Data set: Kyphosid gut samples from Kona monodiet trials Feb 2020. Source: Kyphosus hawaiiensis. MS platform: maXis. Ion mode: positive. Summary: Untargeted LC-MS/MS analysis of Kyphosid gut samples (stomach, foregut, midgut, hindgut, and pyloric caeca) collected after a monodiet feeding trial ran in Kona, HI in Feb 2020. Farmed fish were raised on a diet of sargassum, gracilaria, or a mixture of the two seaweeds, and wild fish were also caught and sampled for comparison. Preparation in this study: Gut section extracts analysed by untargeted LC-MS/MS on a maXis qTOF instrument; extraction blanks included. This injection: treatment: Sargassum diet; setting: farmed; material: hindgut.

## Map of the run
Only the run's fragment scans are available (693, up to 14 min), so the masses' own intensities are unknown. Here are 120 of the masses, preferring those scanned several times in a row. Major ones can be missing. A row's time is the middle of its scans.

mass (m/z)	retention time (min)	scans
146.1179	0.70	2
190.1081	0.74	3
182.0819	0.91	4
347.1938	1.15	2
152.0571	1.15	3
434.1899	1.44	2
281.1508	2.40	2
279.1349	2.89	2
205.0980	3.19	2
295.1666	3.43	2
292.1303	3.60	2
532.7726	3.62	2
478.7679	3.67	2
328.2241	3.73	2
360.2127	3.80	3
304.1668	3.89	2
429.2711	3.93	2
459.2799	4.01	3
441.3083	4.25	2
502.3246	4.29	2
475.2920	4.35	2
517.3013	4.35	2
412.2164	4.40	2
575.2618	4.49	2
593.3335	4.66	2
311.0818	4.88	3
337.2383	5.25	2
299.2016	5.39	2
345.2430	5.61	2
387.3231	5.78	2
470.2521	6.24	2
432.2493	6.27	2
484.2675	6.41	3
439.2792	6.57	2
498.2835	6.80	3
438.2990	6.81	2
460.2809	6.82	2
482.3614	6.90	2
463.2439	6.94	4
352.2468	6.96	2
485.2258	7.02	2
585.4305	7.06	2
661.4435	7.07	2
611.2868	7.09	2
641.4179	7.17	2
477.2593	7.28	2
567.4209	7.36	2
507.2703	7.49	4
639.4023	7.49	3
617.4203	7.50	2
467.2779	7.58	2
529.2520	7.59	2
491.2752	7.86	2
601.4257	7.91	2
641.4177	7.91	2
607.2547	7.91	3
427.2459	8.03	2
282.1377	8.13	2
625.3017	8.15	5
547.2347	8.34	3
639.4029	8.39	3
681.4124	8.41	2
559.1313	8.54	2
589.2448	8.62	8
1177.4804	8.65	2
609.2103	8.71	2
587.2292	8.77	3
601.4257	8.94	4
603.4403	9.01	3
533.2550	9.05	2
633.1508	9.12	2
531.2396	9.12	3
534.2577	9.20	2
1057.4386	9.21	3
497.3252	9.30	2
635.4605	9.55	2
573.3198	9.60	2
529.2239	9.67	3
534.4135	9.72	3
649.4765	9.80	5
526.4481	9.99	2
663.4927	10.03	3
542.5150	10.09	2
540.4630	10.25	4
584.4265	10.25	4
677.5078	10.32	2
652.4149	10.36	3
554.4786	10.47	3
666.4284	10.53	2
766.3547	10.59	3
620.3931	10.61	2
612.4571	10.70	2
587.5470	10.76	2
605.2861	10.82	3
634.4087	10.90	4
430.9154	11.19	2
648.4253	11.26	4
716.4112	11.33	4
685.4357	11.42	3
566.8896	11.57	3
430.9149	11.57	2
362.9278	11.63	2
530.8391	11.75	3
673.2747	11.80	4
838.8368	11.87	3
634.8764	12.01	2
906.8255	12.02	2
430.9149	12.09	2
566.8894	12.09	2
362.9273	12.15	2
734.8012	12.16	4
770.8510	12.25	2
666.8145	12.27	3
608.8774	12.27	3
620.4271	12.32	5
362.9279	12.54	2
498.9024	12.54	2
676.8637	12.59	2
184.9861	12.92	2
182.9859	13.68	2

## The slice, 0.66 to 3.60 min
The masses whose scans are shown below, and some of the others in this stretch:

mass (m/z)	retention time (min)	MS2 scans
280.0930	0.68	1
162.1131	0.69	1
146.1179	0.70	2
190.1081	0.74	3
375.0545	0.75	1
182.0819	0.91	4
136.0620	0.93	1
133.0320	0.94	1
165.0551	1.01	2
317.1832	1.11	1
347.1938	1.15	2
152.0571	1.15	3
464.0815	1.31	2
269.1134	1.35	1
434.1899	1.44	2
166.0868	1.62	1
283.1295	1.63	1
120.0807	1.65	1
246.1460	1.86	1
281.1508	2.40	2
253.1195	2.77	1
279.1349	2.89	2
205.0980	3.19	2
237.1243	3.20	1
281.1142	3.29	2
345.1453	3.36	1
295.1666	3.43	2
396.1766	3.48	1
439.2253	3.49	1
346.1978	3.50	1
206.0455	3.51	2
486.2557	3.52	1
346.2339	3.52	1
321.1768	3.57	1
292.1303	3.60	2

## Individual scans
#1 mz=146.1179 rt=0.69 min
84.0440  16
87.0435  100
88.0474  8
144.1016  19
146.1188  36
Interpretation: Composition C7H16NO2+; not identified further.
Fragment ions: 84.0440 C4H6NO+ | 87.0435 C4H7O2+ loss of C3H9N | 146.1188 precursor

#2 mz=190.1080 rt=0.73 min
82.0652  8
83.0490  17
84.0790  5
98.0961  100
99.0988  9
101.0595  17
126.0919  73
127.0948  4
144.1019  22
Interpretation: Composition C8H16NO4+; not identified further. Likely class: Carboxylic acids and derivatives.
Fragment ions: 82.0652 C5H8N+ loss of C3H8O4 | 83.0490 C5H7O+ loss of C3H9NO3 | 98.0961 C6H12N+ loss of C2H4O4 | 101.0595 C5H9O2+ loss of C3H7NO2 | 126.0919 C7H12NO+ loss of CH2O2 + H2O | 144.1019 C7H14NO2+ loss of CH2O2

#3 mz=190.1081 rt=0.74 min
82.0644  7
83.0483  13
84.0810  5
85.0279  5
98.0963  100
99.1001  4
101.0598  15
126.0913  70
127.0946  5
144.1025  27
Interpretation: Composition C8H16NO4+; not identified further. Likely class: Carboxylic acids and derivatives.
Fragment ions: 82.0644 C5H8N+ loss of C3H8O4 | 83.0483 C5H7O+ loss of C3H9NO3 | 84.0810 C5H10N+ loss of C3H6O4 | 85.0279 C4H5O2+ loss of C4H11NO2 | 98.0963 C6H12N+ loss of C2H4O4 | 101.0598 C5H9O2+ loss of C3H7NO2 | 126.0913 C7H12NO+ loss of CH2O2 + H2O | 144.1025 C7H14NO2+ loss of CH2O2

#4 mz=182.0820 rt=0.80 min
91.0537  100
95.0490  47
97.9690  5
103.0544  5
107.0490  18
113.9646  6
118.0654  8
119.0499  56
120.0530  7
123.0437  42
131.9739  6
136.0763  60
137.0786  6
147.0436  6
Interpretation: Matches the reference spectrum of Tyrosine. Formula C9H11NO3, ion [M+H]+, structure NC(Cc1ccc(O)cc1)C(=O)O. Belongs to Carboxylic acids and derivatives.
Fragment ions: 91.0537 C7H7+ benzyl/tropylium | 95.0490 C6H7O+ (piece *c1ccc(O)cc1) | 103.0544 C8H7+ loss of CH5NO3 | 107.0490 C7H7O+ hydroxybenzyl | 118.0654 C8H8N+ loss of CH2O2 + H2O | 119.0499 C8H7O+ loss of CH5NO2 | 123.0437 C7H7O2+ loss of C2H5NO | 136.0763 C8H10NO+ tyrosine immonium | 147.0436 C9H7O2+ loss of H2O + NH3

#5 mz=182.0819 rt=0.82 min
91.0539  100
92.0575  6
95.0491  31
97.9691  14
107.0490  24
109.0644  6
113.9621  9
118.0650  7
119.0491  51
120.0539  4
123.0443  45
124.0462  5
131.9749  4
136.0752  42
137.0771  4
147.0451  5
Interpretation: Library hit: Tyrosine; C9H11NO3; [M+H]+; NC(Cc1ccc(O)cc1)C(=O)O. Belongs to Carboxylic acids and derivatives.
Fragment ions: 91.0539 C7H7+ benzyl/tropylium | 95.0491 C6H7O+ (piece *c1ccc(O)cc1) | 107.0490 C7H7O+ hydroxybenzyl | 109.0644 C7H9O+ (piece *Cc1ccc(O)cc1) | 119.0491 C8H7O+ loss of CH5NO2 | 123.0443 C7H7O2+ loss of C2H5NO | 136.0752 C8H10NO+ tyrosine immonium

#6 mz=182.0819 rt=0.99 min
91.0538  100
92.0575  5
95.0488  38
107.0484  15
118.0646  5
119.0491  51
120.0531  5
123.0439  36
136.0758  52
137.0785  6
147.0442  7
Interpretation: Tyrosine, C9H11NO3, [M+H]+, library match (level 2). SMILES NC(Cc1ccc(O)cc1)C(=O)O. Compound class: Organic acids and derivatives > Carboxylic acids and derivatives.
Fragment ions: 91.0538 C7H7+ benzyl/tropylium | 95.0488 C6H7O+ (piece *c1ccc(O)cc1) | 107.0484 C7H7O+ hydroxybenzyl | 118.0646 C8H8N+ loss of CH2O2 + H2O | 119.0491 C8H7O+ loss of CH5NO2 | 123.0439 C7H7O2+ loss of C2H5NO | 136.0758 C8H10NO+ tyrosine immonium | 147.0442 C9H7O2+ loss of H2O + NH3

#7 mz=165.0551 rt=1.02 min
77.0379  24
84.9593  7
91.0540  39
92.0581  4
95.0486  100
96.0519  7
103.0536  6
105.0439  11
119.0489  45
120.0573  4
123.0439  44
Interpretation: Level 3: related to the [M+H-H2O]+ ion of Tropic acid, O=C(O)C(CO)c1ccccc1, with +O (+15.9949 Da). Ion formula C9H9O3+. The formula is firmer than the structure.
Fragment ions: 77.0379 C6H5+ loss of C3H4O3 | 91.0540 C7H7+ loss of C2H2O3 | 95.0486 C6H7O+ loss of C3H2O2 | 103.0536 C8H7+ loss of CH2O3 | 119.0489 C8H7O+ loss of CH2O2 | 123.0439 C7H7O2+ loss of C2H2O

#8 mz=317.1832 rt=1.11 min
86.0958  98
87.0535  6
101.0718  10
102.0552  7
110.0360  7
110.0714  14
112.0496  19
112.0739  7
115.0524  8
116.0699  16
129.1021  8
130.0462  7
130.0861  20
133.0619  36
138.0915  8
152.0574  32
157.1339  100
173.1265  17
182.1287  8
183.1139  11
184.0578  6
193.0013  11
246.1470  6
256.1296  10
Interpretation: C13H25N4O5+; most likely C13H24N4O5 as [M+H]+. No structure assigned. A better scan would help confirm this.
Structure candidates for C13H24N4O5 [M+H]+, most likely first: Gly-Leu-Gln, CC(C)CC(NC(=O)CN)C(=O)NC(CCC(N)=O)C(=O)O (0.14) | Gly-Ile-Gln, CCC(C)C(NC(=O)CN)C(=O)NC(CCC(N)=O)C(=O)O (0.10) | other (0.76)
Fragment ions: 86.0958 C5H12N+ | 101.0718 C4H9N2O+ | 102.0552 C4H8NO2+ | 110.0714 C5H8N3+ | 112.0496 C4H6N3O+ | 116.0699 C5H10NO2+ | 129.1021 C6H13N2O+ loss of C7H12N2O4 | 130.0861 C6H12NO2+ loss of C7H13N3O3 | 138.0915 C8H12NO+ loss of C5H13N3O4 | 152.0574 C7H8N2O2+• | 157.1339 C8H17N2O+ loss of C5H8N2O4 | 182.1287 C9H16N3O+ loss of C4H9NO4 | 256.1296 C11H18N3O4+ loss of C2H7NO

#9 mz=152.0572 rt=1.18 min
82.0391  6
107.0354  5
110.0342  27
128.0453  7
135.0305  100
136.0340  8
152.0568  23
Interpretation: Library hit: guanine; C5H5N5O; [M+H]+; Nc1nc(=O)c2[nH]cnc2[nH]1. Alternative with the same formula: Isoguanine (Nc1nc(=O)[nH]c2nc[nH]c12). Belongs to Imidazopyrimidines.
Fragment ions: 110.0342 C4H4N3O+ loss of CH2N2 | 135.0305 C5H3N4O+ loss of NH3 | 152.0568 precursor

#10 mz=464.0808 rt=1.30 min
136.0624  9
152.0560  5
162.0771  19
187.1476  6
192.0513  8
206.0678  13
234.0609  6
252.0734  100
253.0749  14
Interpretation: [M+H]+, C14H18N5O11P, O=C(O)CC(Nc1ncnc2c1ncn2C1OC(COP(=O)(O)O)C(O)C1O)C(=O)O, 2-[[9-[(2S,3S,4R,5R)-3,4-dihydroxy-5-(phosphonooxymethyl)oxolan-2-yl]purin-6-yl]amino]butanedioic acid [level 2]. (Nucleosides, nucleotides, and analogues > Purine nucleotides).
Fragment ions: 136.0624 C5H6N5+ protonated adenine | 162.0771 C7H8N5+ | 192.0513 C7H6N5O2+

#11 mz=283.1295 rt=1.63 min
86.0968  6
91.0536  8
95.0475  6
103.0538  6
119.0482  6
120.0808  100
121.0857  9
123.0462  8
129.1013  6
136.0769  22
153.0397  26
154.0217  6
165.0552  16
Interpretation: C13H19N2O5+; most likely C13H18N2O5 as [M+H]+. No structure assigned. Likely class: Carboxylic acids and derivatives.
Structure candidates for C13H18N2O5 [M+H]+, most likely first: Thr-Tyr, CC(O)C(N)C(=O)NC(Cc1ccc(O)cc1)C(=O)O (0.11) | other (0.89)
Fragment ions: 86.0968 C5H12N+ loss of C8H7NO5 | 91.0536 C7H7+ loss of C6H12N2O5 | 103.0538 C8H7+ loss of C5H12N2O5 | 119.0482 C8H7O+ loss of C5H12N2O4 | 120.0808 C8H10N+ loss of C5H9NO5 | 129.1013 C6H13N2O+ loss of C7H6O4 | 165.0552 C9H9O3+ loss of C4H10N2O2

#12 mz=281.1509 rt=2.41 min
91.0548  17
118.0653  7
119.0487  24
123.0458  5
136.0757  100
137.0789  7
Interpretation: Tyrosyl-Valine, CC(C)C(NC(=O)C(N)Cc1ccc(O)cc1)C(=O)O or a close isomer (C14H20N2O4, [M+H]+). Likely class: Carboxylic acids and derivatives.
Fragment ions: 91.0548 C7H7+ loss of C7H14N2O4 | 118.0653 C8H8N+ loss of C6H13NO4 | 119.0487 C8H7O+ loss of C6H14N2O3 | 136.0757 C8H10NO+ loss of C6H11NO3

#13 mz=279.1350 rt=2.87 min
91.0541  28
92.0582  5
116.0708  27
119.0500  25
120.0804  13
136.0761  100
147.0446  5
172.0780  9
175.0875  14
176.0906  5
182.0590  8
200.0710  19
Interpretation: tyrosyl-proline, NC(Cc1ccc(O)cc1)C(=O)N1CCCC1C(=O)O or a close isomer (C14H18N2O4, [M+H]+). Likely class: Carboxylic acids and derivatives.
Fragment ions: 91.0541 C7H7+ loss of C7H12N2O4 | 116.0708 C5H10NO2+ loss of C9H9NO2 | 119.0500 C8H7O+ loss of C6H12N2O3 | 120.0804 C8H10N+ loss of C6H9NO4 | 136.0761 C8H10NO+ loss of C6H9NO3 | 147.0446 C9H7O2+ loss of C5H12N2O2 | 175.0875 C10H11N2O+ loss of C4H8O3 | 200.0710 C12H10NO2+

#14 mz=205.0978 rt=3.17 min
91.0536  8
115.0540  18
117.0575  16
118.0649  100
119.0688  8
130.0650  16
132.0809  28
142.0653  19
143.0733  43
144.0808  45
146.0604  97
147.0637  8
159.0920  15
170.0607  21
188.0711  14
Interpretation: [M+H]+ of Tryptophan (C11H12N2O2); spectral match. NC(Cc1c[nH]c2ccccc12)C(=O)O. Belongs to Organoheterocyclic compounds / Indoles and derivatives.
Fragment ions: 91.0536 C7H7+ loss of C4H6N2O2 | 115.0540 C9H7+ loss of C2H6N2O2 | 117.0575 C8H7N+• | 118.0649 C8H8N+ (piece *c1c[nH]c2ccccc12) | 130.0650 C9H8N+ indolylmethyl (quinolinium) | 132.0809 C9H10N+ (piece *Cc1c[nH]c2ccccc12) | 142.0653 C10H8N+ loss of CH5NO2 | 143.0733 C10H9N+• | 144.0808 C10H10N+ loss of CH3NO2 | 146.0604 C9H8NO+ loss of C2H5NO | 159.0920 C10H11N2+ tryptophan immonium | 170.0607 C11H8NO+ loss of H2O + NH3 | 188.0711 C11H10NO2+ loss of NH3

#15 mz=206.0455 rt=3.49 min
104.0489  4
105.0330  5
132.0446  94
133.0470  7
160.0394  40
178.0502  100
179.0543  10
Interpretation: Level 2: xanthurenic acid | C10H7NO4 | [M+H]+ | O=C(O)c1cc(=O)c2cccc(O)c2[nH]1. Compound class: Organoheterocyclic compounds > Quinolines and derivatives.
Fragment ions: 104.0489 C7H6N+ loss of C3H2O4 | 132.0446 C8H6NO+ loss of C2H2O3 | 160.0394 C9H6NO2+ loss of CH2O2 | 178.0502 C9H8NO3+ loss of CO

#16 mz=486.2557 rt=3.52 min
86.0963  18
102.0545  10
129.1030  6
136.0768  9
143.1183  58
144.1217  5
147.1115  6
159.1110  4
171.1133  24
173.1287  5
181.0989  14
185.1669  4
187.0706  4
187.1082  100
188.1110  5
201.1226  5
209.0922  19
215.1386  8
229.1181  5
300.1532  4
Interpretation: Low-mass fragments fit 143.1183 C7H15N2O+, 129.1030 C6H13N2O+, 102.0545 C4H8NO2+, 86.0963 C5H12N+.

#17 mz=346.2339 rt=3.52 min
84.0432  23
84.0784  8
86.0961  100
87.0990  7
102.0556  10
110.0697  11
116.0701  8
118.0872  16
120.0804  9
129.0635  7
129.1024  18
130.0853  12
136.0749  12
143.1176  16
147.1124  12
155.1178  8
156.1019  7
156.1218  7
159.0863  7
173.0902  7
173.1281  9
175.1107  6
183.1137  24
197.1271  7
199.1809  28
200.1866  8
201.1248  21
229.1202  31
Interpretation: C16H32N3O5+; most likely C16H31N3O5 as [M+H]+. No structure assigned. Likely class: Polypeptides. A better scan would help confirm this.
Fragment ions: 86.0961 C5H12N+ | 102.0556 C4H8NO2+ | 116.0701 C5H10NO2+ | 118.0872 C5H12NO2+ | 120.0804 C8H10N+ | 129.1024 C6H13N2O+ | 130.0853 C6H12NO2+ | 136.0749 C8H10NO+ | 143.1176 C7H15N2O+ | 147.1124 C6H15N2O2+ loss of C10H17NO3 | 155.1178 C8H15N2O+ loss of C8H17NO4 | 156.1019 C8H14NO2+ loss of C8H18N2O3 | 173.1281 C8H17N2O2+ loss of C8H15NO3 | 183.1137 C9H15N2O2+ loss of C7H17NO3 | 199.1809 C11H23N2O+ loss of C5H9NO4

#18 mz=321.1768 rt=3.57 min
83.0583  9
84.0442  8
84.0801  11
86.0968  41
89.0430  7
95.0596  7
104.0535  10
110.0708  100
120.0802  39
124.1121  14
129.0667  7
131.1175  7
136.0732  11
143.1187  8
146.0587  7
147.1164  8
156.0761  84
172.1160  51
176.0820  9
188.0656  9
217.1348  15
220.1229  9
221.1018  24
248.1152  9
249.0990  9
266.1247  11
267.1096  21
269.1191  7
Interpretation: Low-mass fragments fit 156.0761 C6H10N3O2+, 147.1164 C11H15+, 143.1187 C7H15N2O+, 124.1121 C8H14N+, 120.0802 C8H10N+, 110.0708 C5H8N3+, 95.0596 C5H7N2+, 86.0968 C5H12N+, 84.0801 C5H10N+, 84.0442 C4H6NO+.

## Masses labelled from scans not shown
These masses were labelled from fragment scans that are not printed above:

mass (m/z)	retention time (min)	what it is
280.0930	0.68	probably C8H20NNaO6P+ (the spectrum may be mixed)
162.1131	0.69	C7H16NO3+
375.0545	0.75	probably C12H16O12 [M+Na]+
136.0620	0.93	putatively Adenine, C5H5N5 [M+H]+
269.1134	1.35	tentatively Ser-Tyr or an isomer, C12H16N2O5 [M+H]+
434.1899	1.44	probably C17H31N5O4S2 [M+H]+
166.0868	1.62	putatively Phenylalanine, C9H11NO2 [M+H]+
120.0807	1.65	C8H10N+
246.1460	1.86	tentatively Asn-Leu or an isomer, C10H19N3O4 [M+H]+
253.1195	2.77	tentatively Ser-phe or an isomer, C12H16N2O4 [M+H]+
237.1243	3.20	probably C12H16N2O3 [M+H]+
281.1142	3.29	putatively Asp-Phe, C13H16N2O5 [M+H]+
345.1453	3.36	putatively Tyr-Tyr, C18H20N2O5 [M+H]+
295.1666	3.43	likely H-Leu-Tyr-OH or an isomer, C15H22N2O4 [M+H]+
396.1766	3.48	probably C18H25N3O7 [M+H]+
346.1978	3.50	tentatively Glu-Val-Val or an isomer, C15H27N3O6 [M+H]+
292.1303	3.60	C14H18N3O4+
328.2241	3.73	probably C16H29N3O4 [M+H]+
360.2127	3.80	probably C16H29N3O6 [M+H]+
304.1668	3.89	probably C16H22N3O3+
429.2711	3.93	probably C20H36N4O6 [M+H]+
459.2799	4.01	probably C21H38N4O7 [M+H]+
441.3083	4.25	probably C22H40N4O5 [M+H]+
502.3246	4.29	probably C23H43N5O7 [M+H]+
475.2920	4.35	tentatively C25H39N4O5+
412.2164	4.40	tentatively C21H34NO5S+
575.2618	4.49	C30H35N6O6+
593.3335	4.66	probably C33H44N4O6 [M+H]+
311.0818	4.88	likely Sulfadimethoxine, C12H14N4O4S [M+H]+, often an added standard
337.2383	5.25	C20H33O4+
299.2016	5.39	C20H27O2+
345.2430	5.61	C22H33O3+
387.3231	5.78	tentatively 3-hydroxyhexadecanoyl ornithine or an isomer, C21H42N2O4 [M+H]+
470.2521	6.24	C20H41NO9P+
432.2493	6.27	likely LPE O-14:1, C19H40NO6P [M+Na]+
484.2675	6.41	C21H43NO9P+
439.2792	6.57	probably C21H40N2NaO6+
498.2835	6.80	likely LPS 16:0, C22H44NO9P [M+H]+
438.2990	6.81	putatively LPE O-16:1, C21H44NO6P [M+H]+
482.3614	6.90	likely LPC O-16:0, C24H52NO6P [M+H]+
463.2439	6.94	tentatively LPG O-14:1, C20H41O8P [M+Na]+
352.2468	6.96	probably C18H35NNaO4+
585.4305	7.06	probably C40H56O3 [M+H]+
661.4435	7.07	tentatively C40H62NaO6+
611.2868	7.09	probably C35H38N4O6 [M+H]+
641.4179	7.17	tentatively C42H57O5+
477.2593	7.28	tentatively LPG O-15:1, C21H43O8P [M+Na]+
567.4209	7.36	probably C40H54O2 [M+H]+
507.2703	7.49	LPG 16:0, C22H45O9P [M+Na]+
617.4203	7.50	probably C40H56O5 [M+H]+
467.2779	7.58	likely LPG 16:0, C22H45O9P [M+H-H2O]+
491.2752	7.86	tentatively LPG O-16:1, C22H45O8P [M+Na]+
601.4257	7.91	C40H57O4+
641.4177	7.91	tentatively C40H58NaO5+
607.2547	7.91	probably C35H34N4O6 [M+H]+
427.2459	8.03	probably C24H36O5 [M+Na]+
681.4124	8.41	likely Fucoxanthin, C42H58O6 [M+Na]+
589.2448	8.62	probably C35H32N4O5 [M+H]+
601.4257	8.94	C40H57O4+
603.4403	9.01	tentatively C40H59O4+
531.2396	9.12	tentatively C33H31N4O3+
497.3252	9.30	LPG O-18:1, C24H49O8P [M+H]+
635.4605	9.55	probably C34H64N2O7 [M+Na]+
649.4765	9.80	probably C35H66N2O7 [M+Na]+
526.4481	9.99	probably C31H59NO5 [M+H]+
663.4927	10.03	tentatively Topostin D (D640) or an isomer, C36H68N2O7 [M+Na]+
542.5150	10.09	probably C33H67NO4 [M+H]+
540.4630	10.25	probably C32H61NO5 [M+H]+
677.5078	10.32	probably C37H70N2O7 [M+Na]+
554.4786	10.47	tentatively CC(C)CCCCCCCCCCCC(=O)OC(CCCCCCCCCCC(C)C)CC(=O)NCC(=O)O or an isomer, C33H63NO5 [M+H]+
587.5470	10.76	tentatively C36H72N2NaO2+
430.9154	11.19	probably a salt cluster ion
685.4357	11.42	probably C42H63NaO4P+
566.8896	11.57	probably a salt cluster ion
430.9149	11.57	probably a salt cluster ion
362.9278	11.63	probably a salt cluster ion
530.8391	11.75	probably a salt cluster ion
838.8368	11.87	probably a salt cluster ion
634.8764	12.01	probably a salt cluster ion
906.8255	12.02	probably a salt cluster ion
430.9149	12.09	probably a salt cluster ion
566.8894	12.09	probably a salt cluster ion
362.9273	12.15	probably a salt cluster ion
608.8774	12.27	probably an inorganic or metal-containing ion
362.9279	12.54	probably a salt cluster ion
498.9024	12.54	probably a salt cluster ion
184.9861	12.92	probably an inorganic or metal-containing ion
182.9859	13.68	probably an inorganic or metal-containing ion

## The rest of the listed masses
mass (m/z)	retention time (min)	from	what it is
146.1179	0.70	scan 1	C7H16NO2+
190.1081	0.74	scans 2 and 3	C8H16NO4+
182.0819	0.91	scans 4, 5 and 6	putatively Tyrosine, C9H11NO3 [M+H]+
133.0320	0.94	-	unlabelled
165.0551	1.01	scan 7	C9H9O3+
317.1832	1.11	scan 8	probably C13H24N4O5 [M+H]+
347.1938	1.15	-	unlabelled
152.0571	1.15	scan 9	putatively guanine or an isomer, C5H5N5O [M+H]+
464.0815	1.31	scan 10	putatively 2-[[9-[(2S,3S,4R,5R)-3,4-dihydroxy-5-(phosphonooxymethyl)oxolan-2-yl]purin-6-yl]amino]butanedioic acid, C14H18N5O11P [M+H]+
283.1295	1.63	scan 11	probably C13H18N2O5 [M+H]+
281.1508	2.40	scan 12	Tyrosyl-Valine or an isomer, C14H20N2O4 [M+H]+
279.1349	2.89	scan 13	tyrosyl-proline or an isomer, C14H18N2O4 [M+H]+
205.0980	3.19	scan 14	putatively Tryptophan, C11H12N2O2 [M+H]+
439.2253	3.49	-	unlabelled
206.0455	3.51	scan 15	putatively xanthurenic acid, C10H7NO4 [M+H]+
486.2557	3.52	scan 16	unlabelled
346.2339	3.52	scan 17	probably C16H31N3O5 [M+H]+
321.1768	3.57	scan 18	unlabelled
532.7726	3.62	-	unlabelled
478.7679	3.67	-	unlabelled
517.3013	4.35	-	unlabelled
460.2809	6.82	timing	probably [M+Na]+ of the molecule that gives 438.2990 (putatively LPE O-16:1)
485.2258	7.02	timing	probably [M+2Na-H]+ of the molecule that gives 463.2439 (tentatively LPG O-14:1)
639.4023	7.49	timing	probably [M+Na]+ of the molecule that gives 617.4203 (C40H56O5)
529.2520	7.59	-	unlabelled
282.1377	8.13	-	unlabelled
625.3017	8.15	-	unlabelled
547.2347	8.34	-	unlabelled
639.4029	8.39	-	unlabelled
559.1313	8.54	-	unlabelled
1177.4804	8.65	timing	probably [2M+H]+ of the molecule that gives 589.2448 (C35H32N4O5)
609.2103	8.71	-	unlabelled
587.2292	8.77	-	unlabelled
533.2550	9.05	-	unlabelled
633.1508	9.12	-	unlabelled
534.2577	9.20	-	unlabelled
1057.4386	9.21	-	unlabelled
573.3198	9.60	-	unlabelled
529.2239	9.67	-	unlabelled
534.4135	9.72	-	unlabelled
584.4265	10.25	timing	probably [M+2Na-H]+ of the molecule that gives 540.4630 (C32H61NO5)
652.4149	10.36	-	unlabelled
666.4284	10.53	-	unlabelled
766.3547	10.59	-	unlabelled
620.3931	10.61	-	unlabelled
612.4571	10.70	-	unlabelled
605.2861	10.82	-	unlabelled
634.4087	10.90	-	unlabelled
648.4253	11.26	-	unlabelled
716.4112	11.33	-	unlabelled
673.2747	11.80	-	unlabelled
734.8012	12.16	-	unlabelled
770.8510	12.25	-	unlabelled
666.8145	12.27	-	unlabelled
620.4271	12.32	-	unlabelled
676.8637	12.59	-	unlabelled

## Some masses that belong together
- At 6.81 min, 2 masses probably come from one molecule, putatively LPE O-16:1 (C21H44NO6P): 438.2990 [M+H]+ and 460.2809 [M+Na]+.
- At 6.94 min, 2 masses probably come from one molecule, tentatively LPG O-14:1 (C20H41O8P): 463.2439 [M+Na]+ and 485.2258 [M+2Na-H]+.
- At 7.50 min, 2 masses probably come from one molecule, C40H56O5: 617.4203 [M+H]+ and 639.4023 [M+Na]+.
- At 8.62 min, 2 masses probably come from one molecule, C35H32N4O5: 589.2448 [M+H]+ and 1177.4804 [2M+H]+.
- At 10.25 min, 2 masses probably come from one molecule, C32H61NO5: 540.4630 [M+H]+ and 584.4265 [M+2Na-H]+.